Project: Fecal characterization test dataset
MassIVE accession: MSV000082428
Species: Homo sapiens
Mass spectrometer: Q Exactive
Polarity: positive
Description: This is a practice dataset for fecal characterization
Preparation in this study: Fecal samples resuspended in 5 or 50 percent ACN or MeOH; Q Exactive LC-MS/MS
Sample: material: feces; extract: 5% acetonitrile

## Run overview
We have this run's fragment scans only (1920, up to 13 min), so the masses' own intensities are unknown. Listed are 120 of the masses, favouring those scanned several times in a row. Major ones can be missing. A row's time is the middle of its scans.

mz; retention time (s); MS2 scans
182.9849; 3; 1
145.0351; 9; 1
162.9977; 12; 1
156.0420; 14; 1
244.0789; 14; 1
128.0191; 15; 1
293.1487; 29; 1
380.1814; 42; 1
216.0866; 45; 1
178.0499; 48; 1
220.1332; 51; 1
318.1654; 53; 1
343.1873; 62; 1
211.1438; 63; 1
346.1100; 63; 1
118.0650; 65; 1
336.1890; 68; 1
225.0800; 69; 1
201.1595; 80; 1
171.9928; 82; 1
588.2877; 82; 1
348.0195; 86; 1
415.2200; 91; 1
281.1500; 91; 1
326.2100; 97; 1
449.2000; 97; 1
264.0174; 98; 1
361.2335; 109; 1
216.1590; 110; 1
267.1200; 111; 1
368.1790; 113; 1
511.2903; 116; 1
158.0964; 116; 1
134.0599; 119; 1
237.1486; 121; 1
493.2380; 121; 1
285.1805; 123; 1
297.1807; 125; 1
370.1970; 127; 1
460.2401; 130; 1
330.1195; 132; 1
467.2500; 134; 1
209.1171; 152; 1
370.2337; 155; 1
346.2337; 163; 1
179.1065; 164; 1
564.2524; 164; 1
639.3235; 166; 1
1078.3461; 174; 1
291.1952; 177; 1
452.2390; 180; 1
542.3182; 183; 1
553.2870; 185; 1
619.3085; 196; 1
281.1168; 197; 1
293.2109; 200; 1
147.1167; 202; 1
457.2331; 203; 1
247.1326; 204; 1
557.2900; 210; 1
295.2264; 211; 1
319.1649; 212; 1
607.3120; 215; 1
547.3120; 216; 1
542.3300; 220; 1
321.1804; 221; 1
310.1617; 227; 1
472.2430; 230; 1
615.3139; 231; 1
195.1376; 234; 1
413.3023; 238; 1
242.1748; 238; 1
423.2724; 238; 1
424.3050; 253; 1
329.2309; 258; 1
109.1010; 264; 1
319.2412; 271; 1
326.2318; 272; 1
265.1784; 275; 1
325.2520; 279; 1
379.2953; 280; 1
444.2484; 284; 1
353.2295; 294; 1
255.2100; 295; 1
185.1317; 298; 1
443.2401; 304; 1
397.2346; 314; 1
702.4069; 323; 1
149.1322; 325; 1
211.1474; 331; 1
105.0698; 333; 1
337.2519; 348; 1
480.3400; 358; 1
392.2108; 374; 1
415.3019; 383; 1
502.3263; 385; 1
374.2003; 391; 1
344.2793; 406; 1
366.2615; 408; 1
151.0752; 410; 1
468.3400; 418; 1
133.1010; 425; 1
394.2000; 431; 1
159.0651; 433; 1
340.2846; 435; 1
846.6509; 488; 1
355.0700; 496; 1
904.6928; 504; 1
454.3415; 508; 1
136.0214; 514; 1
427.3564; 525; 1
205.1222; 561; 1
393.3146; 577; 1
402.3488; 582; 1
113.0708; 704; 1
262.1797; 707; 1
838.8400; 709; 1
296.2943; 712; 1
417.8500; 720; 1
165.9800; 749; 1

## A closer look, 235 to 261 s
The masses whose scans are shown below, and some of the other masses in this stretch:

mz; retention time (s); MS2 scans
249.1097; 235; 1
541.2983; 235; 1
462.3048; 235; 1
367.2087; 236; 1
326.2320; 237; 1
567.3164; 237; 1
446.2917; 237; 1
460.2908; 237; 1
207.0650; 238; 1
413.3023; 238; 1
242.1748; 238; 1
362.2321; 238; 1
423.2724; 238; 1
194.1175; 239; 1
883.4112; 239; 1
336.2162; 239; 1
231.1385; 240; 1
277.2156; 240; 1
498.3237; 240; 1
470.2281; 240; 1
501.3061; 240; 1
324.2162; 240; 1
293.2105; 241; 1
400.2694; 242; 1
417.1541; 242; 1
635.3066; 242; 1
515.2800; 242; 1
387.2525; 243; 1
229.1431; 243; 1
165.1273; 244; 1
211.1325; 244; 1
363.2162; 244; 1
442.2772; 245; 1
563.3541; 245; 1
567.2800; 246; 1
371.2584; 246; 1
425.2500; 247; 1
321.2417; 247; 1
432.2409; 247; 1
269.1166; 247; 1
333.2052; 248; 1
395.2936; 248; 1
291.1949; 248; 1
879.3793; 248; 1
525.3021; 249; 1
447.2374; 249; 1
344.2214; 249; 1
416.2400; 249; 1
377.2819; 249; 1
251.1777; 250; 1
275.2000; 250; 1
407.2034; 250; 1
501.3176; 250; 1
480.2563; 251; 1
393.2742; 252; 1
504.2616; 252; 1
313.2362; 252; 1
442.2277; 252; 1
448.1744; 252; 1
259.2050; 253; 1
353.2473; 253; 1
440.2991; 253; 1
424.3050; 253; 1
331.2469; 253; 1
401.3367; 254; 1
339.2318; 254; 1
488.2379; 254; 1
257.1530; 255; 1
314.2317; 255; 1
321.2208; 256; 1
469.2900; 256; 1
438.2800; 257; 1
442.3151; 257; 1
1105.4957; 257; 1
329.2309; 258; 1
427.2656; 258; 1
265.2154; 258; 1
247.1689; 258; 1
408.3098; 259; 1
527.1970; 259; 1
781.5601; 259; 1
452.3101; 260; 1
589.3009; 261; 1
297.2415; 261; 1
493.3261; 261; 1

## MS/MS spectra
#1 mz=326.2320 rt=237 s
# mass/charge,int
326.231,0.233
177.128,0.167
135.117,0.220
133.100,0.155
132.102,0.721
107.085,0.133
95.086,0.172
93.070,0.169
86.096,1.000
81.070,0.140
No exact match. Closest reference: JA-L-Ile, CCC=CCC1C(=O)CCC1CC(=O)NC(C(=O)O)C(C)CC ([M+H]+ 324.2169), shifted by +2.0157 (+H2). 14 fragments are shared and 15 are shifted. Formula C18H31NO4, [M+H]+. The formula is firmer than the structure.
Assigned peaks:
  326.231 = precursor
  177.128 = C12H17O+
  135.117 = C10H15+
  133.100 = C10H13+
  132.102 = C6H14NO2+
  107.085 = C8H11+
  95.086 = C7H11+
  93.070 = C7H9+
  86.096 = C5H12N+
  81.070 = C6H9+

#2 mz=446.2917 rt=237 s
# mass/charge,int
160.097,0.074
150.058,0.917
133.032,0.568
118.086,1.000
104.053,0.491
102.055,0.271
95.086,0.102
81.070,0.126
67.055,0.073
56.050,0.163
C23H44NO5S+; most likely C23H43NO5S as [M+H]+. No structure assigned. Confidence 0.92. Likely class: Carboxylic acids and derivatives.
Assigned peaks:
  160.097 = C7H14NO3+
  150.058 = C5H12NO2S+
  133.032 = C5H9O2S+
  118.086 = C5H12NO2+
  104.053 = C4H10NS+
  102.055 = C4H8NO2+
  95.086 = C7H11+
  81.070 = C6H9+
  67.055 = C5H7+
  56.050 = C3H6N+

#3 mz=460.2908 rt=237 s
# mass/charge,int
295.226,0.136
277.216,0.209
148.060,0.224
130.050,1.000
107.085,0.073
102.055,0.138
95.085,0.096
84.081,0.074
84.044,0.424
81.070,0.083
C23H42NO8+; most likely C23H41NO8 as [M+H]+. No structure assigned. Confidence 0.93.
Assigned peaks:
  295.226 = C18H31O3+
  277.216 = C18H29O2+
  148.060 = C5H10NO4+
  130.050 = C5H8NO3+
  107.085 = C8H11+
  102.055 = C4H8NO2+
  95.085 = C7H11+
  84.081 = C5H10N+
  84.044 = C4H6NO+
  81.070 = C6H9+

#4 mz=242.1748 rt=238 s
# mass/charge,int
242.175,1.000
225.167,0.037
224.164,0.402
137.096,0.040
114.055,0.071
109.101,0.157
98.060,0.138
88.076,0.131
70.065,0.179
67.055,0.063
The ion is C13H24NO3+. Confidence 1.00.
Assigned peaks:
  242.175 = precursor
  224.164 = C13H22NO2+ (H2O lost)
  137.096 = C9H13O+
  114.055 = C5H8NO2+
  109.101 = C8H13+
  98.060 = C5H8NO+
  88.076 = C4H10NO+
  70.065 = C4H8N+
  67.055 = C5H7+

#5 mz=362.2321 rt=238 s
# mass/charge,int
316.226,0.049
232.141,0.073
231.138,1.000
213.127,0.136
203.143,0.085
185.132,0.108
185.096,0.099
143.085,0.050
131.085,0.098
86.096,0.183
C21H32NO4+; most likely C21H31NO4 as [M+H]+. No structure assigned. Confidence 0.78.
Assigned peaks:
  316.226 = C20H30NO2+ (CH2O2 lost)
  231.138 = C15H19O2+
  213.127 = C15H17O+
  203.143 = C14H19O+
  185.132 = C14H17+
  185.096 = C13H13O+
  143.085 = C11H11+
  131.085 = C10H11+
  86.096 = C5H12N+

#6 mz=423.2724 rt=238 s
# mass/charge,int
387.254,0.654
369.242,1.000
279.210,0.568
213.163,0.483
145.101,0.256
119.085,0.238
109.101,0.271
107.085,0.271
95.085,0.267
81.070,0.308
Tentative composition C24H39O6+. This ion alone may not settle the call. Confidence 0.81.
Assigned peaks:
  387.254 = C24H35O4+ (2 H2O lost)
  369.242 = C24H33O3+ (3 H2O lost)
  279.210 = C21H27+
  213.163 = C16H21+
  145.101 = C11H13+
  119.085 = C9H11+
  109.101 = C8H13+
  107.085 = C8H11+
  95.085 = C7H11+
  81.070 = C6H9+

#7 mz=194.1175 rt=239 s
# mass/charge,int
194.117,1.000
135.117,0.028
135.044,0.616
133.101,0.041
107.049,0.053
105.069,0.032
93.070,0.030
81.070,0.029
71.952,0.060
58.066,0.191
The ion is C11H16NO2+. Confidence 1.00.
Assigned peaks:
  194.117 = precursor
  135.117 = C10H15+ (CHNO2 lost)
  135.044 = C8H7O2+ (C3H9N lost)
  133.101 = C10H13+ (CH3NO2 lost)
  107.049 = C7H7O+ (C4H9NO lost)
  105.069 = C8H9+ (C3H7NO2 lost)
  93.070 = C7H9+
  81.070 = C6H9+
  58.066 = C3H8N+

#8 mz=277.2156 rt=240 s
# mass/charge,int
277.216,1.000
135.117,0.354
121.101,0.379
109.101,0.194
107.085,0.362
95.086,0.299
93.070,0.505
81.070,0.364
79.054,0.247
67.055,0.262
The ion is C18H29O2+. Confidence 1.00.
Assigned peaks:
  277.216 = precursor
  135.117 = C10H15+
  121.101 = C9H13+
  109.101 = C8H13+
  107.085 = C8H11+
  95.086 = C7H11+
  93.070 = C7H9+
  81.070 = C6H9+
  79.054 = C6H7+
  67.055 = C5H7+

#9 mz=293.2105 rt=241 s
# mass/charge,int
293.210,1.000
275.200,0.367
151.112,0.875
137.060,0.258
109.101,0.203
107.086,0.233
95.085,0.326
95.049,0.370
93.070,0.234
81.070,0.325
The ion is C18H29O3+. Confidence 1.00.
Assigned peaks:
  293.210 = precursor
  275.200 = C18H27O2+ (H2O lost)
  151.112 = C10H15O+
  137.060 = C8H9O2+
  109.101 = C8H13+
  107.086 = C8H11+
  95.085 = C7H11+
  95.049 = C6H7O+
  93.070 = C7H9+
  81.070 = C6H9+

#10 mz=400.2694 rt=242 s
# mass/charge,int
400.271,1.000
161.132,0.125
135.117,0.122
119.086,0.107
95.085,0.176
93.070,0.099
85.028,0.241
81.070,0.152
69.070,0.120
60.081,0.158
Fragments are those of a acylcarnitine. Mass fits CAR 14:2;O2, C21H37NO6, as [M+H]+.
Assigned peaks:
  400.271 = precursor
  161.132 = C12H17+
  135.117 = C10H15+
  119.086 = C9H11+
  95.085 = C7H11+
  93.070 = C7H9+
  85.028 = C4H5O2+
  81.070 = C6H9+
  69.070 = C5H9+
  60.081 = C3H10N+

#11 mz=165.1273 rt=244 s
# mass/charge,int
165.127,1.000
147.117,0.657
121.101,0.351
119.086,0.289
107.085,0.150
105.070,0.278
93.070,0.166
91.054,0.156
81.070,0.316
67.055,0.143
Level 4: C11H17O+.
Assigned peaks:
  165.127 = precursor
  147.117 = C11H15+ (H2O lost)
  121.101 = C9H13+ (C2H4O lost)
  119.086 = C9H11+ (C2H6O lost)
  107.085 = C8H11+ (C3H6O lost)
  105.070 = C8H9+ (C3H8O lost)
  93.070 = C7H9+ (C4H8O lost)
  91.054 = C7H7+ (C4H10O lost)
  81.070 = C6H9+ (C5H8O lost)
  67.055 = C5H7+ (C6H10O lost)

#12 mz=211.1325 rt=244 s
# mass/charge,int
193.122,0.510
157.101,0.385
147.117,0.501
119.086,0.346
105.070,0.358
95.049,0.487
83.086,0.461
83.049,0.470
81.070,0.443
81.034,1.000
The ion is C12H19O3+. Confidence 1.00.
Assigned peaks:
  193.122 = C12H17O2+ (H2O lost)
  157.101 = C12H13+ (3 H2O lost)
  147.117 = C11H15+ (CH2O2 + H2O lost)
  119.086 = C9H11+ (C3H8O3 lost)
  105.070 = C8H9+
  95.049 = C6H7O+
  83.086 = C6H11+
  83.049 = C5H7O+
  81.070 = C6H9+
  81.034 = C5H5O+

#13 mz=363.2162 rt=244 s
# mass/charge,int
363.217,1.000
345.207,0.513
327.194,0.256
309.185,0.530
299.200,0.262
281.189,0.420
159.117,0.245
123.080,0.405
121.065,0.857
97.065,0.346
C21H31O5+; most likely C21H30O5 as [M+H]+. No structure assigned. Confidence 0.99. Likely class: Steroids and steroid derivatives.
Structure candidates for C21H30O5 [M+H]+, most likely first:
  0.13 Hydrocortisone, CC12CCC(=O)C=C1CCC1C2C(O)CC2(C)C1CCC2(O)C(=O)CO
  0.07 6-Hydroxycorticosterone, CC12CCC(=O)C=C1C(O)CC1C2C(O)CC2(C)C(C(=O)CO)CCC12
  0.06 CC12CCC(=O)C=C1CCC1C2C(O)CC2(C=O)C(C(O)CO)CCC12
  0.05 CC12CCC(=O)C=C1CCC1C2C(O)CC2(C)C(C(=O)C(O)O)CCC12
  0.69 none of these
Assigned peaks:
  363.217 = precursor
  345.207 = C21H29O4+ (H2O lost)
  327.194 = C21H27O3+ (2 H2O lost)
  309.185 = C21H25O2+ (3 H2O lost)
  299.200 = C20H27O2+ (CH2O2 + H2O lost)
  281.189 = C20H25O+
  159.117 = C12H15+
  123.080 = C8H11O+
  121.065 = C8H9O+
  97.065 = C6H9O+

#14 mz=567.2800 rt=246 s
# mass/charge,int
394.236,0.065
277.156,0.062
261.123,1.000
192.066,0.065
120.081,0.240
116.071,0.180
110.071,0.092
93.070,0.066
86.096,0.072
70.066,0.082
Tentative composition C30H39N4O7+. Confidence 0.67.
Assigned peaks:
  277.156 = C15H21N2O3+
  261.123 = C14H17N2O3+
  192.066 = C10H10NO3+
  120.081 = C8H10N+
  116.071 = C5H10NO2+
  110.071 = C5H8N3+
  93.070 = C7H9+
  86.096 = C5H12N+
  70.066 = C4H8N+

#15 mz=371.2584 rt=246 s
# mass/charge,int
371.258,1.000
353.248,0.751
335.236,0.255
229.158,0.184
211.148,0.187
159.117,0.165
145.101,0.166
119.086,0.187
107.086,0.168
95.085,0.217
The ion is C24H35O3+. Confidence 1.00. Likely class: Steroids and steroid derivatives.
Assigned peaks:
  371.258 = precursor
  353.248 = C24H33O2+ (H2O lost)
  335.236 = C24H31O+ (2 H2O lost)
  229.158 = C16H21O+
  211.148 = C16H19+
  159.117 = C12H15+
  145.101 = C11H13+
  119.086 = C9H11+
  107.086 = C8H11+
  95.085 = C7H11+

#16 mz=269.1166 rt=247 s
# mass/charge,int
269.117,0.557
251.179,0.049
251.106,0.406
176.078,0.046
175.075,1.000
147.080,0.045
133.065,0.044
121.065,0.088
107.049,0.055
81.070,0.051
The ion is C17H17O3+. Confidence 1.00.
Assigned peaks:
  269.117 = precursor
  251.106 = C17H15O2+ (H2O lost)
  175.075 = C11H11O2+ (C6H6O lost)
  147.080 = C10H11O+
  133.065 = C9H9O+
  121.065 = C8H9O+
  107.049 = C7H7O+
  81.070 = C6H9+

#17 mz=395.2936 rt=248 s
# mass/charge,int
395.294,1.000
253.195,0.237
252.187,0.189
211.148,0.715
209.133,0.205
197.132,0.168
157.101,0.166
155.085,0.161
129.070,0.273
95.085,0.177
The ion is C27H39O2+. Confidence 0.99. Likely class: Steroids and steroid derivatives.
Assigned peaks:
  395.294 = precursor
  253.195 = C19H25+
  252.187 = C19H24+•
  211.148 = C16H19+
  209.133 = C16H17+
  197.132 = C15H17+
  157.101 = C12H13+
  155.085 = C12H11+
  129.070 = C10H9+
  95.085 = C7H11+

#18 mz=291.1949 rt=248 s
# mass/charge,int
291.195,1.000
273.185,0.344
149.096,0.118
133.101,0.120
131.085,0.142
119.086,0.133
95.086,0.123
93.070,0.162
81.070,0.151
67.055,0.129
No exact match. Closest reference: FA 18:2;O3 ([M+H-2H2O]+ 293.2111), shifted by -2.0157 (-H2). 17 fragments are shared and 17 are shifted. Ion formula C18H27O3+. Treat the relationship as a lead only.
Assigned peaks:
  291.195 = precursor
  273.185 = C18H25O2+ (H2O lost)
  149.096 = C10H13O+
  133.101 = C10H13+
  131.085 = C10H11+
  119.086 = C9H11+
  95.086 = C7H11+
  93.070 = C7H9+
  81.070 = C6H9+
  67.055 = C5H7+

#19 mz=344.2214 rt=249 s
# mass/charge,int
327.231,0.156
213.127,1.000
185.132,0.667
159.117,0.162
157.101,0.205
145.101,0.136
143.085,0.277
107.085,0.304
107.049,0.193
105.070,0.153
The ion is C21H30NO3+. Confidence 0.98.
Assigned peaks:
  213.127 = C15H17O+
  185.132 = C14H17+
  159.117 = C12H15+
  157.101 = C12H13+
  145.101 = C11H13+
  143.085 = C11H11+
  107.085 = C8H11+
  107.049 = C7H7O+
  105.070 = C8H9+

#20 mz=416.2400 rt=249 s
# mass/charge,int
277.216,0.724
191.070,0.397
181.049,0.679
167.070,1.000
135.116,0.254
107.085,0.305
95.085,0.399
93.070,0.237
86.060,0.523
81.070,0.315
Fragments with one fitting formula: 135.116 C10H15+, 107.085 C8H11+, 95.085 C7H11+, 93.070 C7H9+, 86.060 C4H8NO+, 81.070 C6H9+. Ranked ion formulas (unconfirmed): C22H35NNaO5+ 0.09.

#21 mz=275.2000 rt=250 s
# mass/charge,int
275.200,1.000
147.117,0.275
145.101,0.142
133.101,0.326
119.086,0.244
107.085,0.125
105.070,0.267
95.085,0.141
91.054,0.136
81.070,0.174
The ion is C18H27O2+. Confidence 1.00. Likely class: Fatty Acyls.
Assigned peaks:
  275.200 = precursor
  147.117 = C11H15+
  145.101 = C11H13+
  133.101 = C10H13+
  119.086 = C9H11+
  107.085 = C8H11+
  105.070 = C8H9+
  95.085 = C7H11+
  91.054 = C7H7+
  81.070 = C6H9+

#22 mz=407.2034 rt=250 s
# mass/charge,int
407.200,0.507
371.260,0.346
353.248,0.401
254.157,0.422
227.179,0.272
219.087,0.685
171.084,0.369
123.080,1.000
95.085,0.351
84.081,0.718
Fragments with one fitting formula: 123.080 C8H11O+, 95.085 C7H11+, 84.081 C5H10N+. Possible markers: 84.081 (lysine or pipecolate immonium).

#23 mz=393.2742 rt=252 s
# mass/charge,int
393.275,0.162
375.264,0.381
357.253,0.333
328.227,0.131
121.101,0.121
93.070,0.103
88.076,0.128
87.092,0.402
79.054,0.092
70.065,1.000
C22H37N2O4+; most likely C22H36N2O4 as [M+H]+. No structure assigned. Confidence 0.84.
Assigned peaks:
  393.275 = precursor
  375.264 = C22H35N2O3+ (H2O lost)
  357.253 = C22H33N2O2+ (2 H2O lost)
  328.227 = C21H30NO2+
  121.101 = C9H13+
  93.070 = C7H9+
  88.076 = C4H10NO+
  87.092 = C4H11N2+
  79.054 = C6H7+
  70.065 = C4H8N+

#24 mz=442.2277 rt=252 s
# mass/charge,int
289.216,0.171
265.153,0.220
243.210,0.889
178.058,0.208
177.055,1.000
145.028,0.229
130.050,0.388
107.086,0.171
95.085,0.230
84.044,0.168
Fragments with one fitting formula: 130.050 C5H8NO3+, 107.086 C8H11+, 95.085 C7H11+, 84.044 C4H6NO+. Possible markers: 84.044 (glutamate or glutamine fragment).

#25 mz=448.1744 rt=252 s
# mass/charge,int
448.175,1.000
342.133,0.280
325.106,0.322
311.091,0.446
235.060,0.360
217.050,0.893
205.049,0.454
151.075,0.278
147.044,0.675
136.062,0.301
C26H26NO6+; most likely C26H25NO6 as [M+H]+. No structure assigned. Confidence 0.91.
Assigned peaks:
  448.175 = precursor
  342.133 = C19H20NO5+
  325.106 = C19H17O5+
  311.091 = C18H15O5+
  235.060 = C12H11O5+
  217.050 = C12H9O4+
  205.049 = C11H9O4+
  151.075 = C9H11O2+
  147.044 = C9H7O2+

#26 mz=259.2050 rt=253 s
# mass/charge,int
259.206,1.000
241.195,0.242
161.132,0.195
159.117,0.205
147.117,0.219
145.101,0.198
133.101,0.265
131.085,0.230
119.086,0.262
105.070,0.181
The ion is C18H27O+. Confidence 1.00.
Assigned peaks:
  259.206 = precursor
  241.195 = C18H25+ (H2O lost)
  161.132 = C12H17+ (C6H10O lost)
  159.117 = C12H15+
  147.117 = C11H15+
  145.101 = C11H13+
  133.101 = C10H13+
  131.085 = C10H11+
  119.086 = C9H11+
  105.070 = C8H9+

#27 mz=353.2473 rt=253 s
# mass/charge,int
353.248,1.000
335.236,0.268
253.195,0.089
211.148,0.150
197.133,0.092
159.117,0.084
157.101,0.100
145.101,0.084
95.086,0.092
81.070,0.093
The ion is C24H33O2+. Confidence 1.00.
Assigned peaks:
  353.248 = precursor
  335.236 = C24H31O+ (H2O lost)
  253.195 = C19H25+
  211.148 = C16H19+
  197.133 = C15H17+
  159.117 = C12H15+
  157.101 = C12H13+
  145.101 = C11H13+
  95.086 = C7H11+
  81.070 = C6H9+

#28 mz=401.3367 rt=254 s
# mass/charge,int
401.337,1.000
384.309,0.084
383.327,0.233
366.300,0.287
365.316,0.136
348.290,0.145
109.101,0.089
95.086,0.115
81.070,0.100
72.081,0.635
C22H45N2O4+; most likely C22H44N2O4 as [M+H]+. No structure assigned. Confidence 0.97.
Assigned peaks:
  401.337 = precursor
  383.327 = C22H43N2O3+ (H2O lost)
  366.300 = C22H40NO3+ (H2O + NH3 lost)
  365.316 = C22H41N2O2+ (2 H2O lost)
  348.290 = C22H38NO2+ (2 H2O + NH3 lost)
  109.101 = C8H13+
  95.086 = C7H11+
  81.070 = C6H9+
  72.081 = C4H10N+

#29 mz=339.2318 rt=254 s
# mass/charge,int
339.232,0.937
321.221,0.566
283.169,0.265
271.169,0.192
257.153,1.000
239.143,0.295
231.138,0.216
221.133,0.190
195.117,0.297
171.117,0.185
Tentative composition C23H31O2+. Confidence 0.81.
Assigned peaks:
  339.232 = precursor
  321.221 = C23H29O+ (H2O lost)
  283.169 = C19H23O2+ (C4H8 lost)
  271.169 = C18H23O2+ (C5H8 lost)
  257.153 = C17H21O2+ (C6H10 lost)
  239.143 = C17H19O+
  231.138 = C15H19O2+
  221.133 = C17H17+
  195.117 = C15H15+
  171.117 = C13H15+

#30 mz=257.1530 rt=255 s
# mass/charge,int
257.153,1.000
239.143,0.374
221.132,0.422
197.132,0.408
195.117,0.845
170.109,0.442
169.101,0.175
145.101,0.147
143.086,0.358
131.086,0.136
The ion is C17H21O2+. Confidence 1.00.
Assigned peaks:
  257.153 = precursor
  239.143 = C17H19O+ (H2O lost)
  221.132 = C17H17+ (2 H2O lost)
  197.132 = C15H17+ (C2H4O2 lost)
  195.117 = C15H15+ (C2H6O2 lost)
  170.109 = C13H14+•
  169.101 = C13H13+ (C4H8O2 lost)
  145.101 = C11H13+
  143.086 = C11H11+
  131.086 = C10H11+

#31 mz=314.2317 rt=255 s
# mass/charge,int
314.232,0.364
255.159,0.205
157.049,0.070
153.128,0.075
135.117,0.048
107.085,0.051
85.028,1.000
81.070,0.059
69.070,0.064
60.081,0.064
Fragments are those of a acylcarnitine. Mass fits CAR 10:1, C17H31NO4, as [M+H]+.
Assigned peaks:
  314.232 = precursor
  255.159 = C14H23O4+ (C3H9N lost)
  157.049 = C7H9O4+
  153.128 = C10H17O+
  135.117 = C10H15+
  107.085 = C8H11+
  85.028 = C4H5O2+
  81.070 = C6H9+
  69.070 = C5H9+
  60.081 = C3H10N+

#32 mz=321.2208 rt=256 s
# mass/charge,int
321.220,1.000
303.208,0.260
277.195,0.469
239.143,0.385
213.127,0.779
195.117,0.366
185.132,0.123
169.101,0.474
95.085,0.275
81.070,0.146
Tentative composition C23H29O+. Confidence 0.75.
Assigned peaks:
  321.220 = precursor
  277.195 = C21H25+ (C2H4O lost)
  239.143 = C17H19O+ (C6H10 lost)
  213.127 = C15H17O+
  195.117 = C15H15+
  185.132 = C14H17+
  169.101 = C13H13+
  95.085 = C7H11+
  81.070 = C6H9+

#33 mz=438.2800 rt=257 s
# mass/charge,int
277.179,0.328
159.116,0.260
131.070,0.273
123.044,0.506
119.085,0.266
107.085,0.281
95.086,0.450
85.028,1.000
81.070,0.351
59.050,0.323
Fragments with one fitting formula: 159.116 C12H15+, 131.070 C6H11O3+, 119.085 C9H11+, 107.085 C8H11+, 95.086 C7H11+, 85.028 C4H5O2+, 81.070 C6H9+, 59.050 C3H7O+.

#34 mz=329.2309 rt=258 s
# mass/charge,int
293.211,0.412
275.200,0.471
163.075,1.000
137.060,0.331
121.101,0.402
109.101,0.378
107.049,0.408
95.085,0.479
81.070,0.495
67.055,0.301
Tentative composition C18H33O5+. Confidence 0.84.
Assigned peaks:
  293.211 = C18H29O3+ (2 H2O lost)
  275.200 = C18H27O2+ (3 H2O lost)
  163.075 = C10H11O2+
  137.060 = C8H9O2+
  121.101 = C9H13+
  109.101 = C8H13+
  107.049 = C7H7O+
  95.085 = C7H11+
  81.070 = C6H9+
  67.055 = C5H7+

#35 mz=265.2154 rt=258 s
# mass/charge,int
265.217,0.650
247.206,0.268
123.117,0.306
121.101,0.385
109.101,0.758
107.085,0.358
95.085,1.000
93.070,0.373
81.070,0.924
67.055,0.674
The ion is C17H29O2+. Confidence 1.00. Likely class: Fatty Acyls.
Assigned peaks:
  265.217 = precursor
  247.206 = C17H27O+ (H2O lost)
  123.117 = C9H15+
  121.101 = C9H13+
  109.101 = C8H13+
  107.085 = C8H11+
  95.085 = C7H11+
  93.070 = C7H9+
  81.070 = C6H9+
  67.055 = C5H7+

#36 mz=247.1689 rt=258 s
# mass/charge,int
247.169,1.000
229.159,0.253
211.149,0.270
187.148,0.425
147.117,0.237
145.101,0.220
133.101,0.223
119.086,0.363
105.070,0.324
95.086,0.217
The ion is C16H23O2+. Confidence 1.00.
Assigned peaks:
  247.169 = precursor
  229.159 = C16H21O+ (H2O lost)
  211.149 = C16H19+ (2 H2O lost)
  187.148 = C14H19+ (C2H4O2 lost)
  147.117 = C11H15+
  145.101 = C11H13+
  133.101 = C10H13+
  119.086 = C9H11+
  105.070 = C8H9+
  95.086 = C7H11+

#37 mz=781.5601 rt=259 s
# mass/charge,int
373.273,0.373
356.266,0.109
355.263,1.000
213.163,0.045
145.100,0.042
The ion is C48H77O8+. Confidence 1.00. Likely class: Steroids and steroid derivatives.
Assigned peaks:
  373.273 = C24H37O3+
  355.263 = C24H35O2+
  213.163 = C16H21+

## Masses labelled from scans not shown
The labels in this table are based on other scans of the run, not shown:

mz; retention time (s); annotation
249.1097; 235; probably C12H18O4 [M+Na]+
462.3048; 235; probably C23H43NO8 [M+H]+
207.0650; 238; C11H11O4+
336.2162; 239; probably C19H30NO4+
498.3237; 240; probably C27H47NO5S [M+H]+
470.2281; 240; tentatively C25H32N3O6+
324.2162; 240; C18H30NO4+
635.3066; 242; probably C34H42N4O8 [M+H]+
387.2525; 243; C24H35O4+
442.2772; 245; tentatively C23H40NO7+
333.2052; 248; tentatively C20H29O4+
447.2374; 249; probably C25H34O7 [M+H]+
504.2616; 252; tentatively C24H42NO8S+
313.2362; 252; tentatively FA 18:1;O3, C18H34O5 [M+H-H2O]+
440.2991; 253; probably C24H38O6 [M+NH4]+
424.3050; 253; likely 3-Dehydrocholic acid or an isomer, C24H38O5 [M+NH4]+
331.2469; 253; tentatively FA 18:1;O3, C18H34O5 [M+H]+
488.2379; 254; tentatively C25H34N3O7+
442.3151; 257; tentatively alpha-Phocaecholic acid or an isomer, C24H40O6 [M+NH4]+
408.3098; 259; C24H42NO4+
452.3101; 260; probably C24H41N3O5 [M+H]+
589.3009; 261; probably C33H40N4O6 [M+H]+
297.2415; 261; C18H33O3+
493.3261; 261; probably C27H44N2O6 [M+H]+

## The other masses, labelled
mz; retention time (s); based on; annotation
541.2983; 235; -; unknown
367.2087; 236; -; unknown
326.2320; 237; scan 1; probably C18H31NO4 [M+H]+
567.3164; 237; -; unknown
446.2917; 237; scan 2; probably C23H43NO5S [M+H]+
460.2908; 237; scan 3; probably C23H41NO8 [M+H]+
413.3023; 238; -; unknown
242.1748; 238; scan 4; C13H24NO3+
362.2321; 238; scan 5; probably C21H31NO4 [M+H]+
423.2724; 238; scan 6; tentatively C24H39O6+
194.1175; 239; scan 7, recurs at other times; C11H16NO2+ (perhaps background, or a peak's tail)
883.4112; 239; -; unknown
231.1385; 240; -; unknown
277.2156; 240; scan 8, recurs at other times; C18H29O2+ (perhaps background, or a peak's tail)
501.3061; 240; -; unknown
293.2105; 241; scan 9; C18H29O3+
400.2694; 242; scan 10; CAR 14:2;O2, C21H37NO6 [M+H]+
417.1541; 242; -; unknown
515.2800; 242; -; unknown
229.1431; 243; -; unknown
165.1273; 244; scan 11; C11H17O+
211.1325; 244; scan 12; C12H19O3+
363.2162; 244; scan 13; probably C21H30O5 [M+H]+
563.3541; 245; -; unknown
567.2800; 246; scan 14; tentatively C30H39N4O7+
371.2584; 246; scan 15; C24H35O3+
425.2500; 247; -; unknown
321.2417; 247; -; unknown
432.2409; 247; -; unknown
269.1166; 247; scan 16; C17H17O3+
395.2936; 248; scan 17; C27H39O2+
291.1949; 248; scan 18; C18H27O3+
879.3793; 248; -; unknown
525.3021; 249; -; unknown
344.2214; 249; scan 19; C21H30NO3+
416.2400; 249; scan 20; unknown
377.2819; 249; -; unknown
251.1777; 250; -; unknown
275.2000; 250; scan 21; C18H27O2+
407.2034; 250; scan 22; unknown
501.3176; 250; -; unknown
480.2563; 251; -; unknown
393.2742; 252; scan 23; probably C22H36N2O4 [M+H]+
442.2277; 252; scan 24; unknown
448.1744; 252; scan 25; probably C26H25NO6 [M+H]+
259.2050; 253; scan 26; C18H27O+
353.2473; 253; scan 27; C24H33O2+
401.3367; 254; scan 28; probably C22H44N2O4 [M+H]+
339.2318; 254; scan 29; tentatively C23H31O2+
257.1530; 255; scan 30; C17H21O2+
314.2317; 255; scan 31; CAR 10:1, C17H31NO4 [M+H]+
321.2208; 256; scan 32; tentatively C23H29O+
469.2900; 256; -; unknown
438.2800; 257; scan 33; unknown
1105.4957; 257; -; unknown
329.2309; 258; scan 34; tentatively C18H33O5+
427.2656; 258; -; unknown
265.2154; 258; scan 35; C17H29O2+
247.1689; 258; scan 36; C16H23O2+
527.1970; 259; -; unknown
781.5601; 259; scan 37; C48H77O8+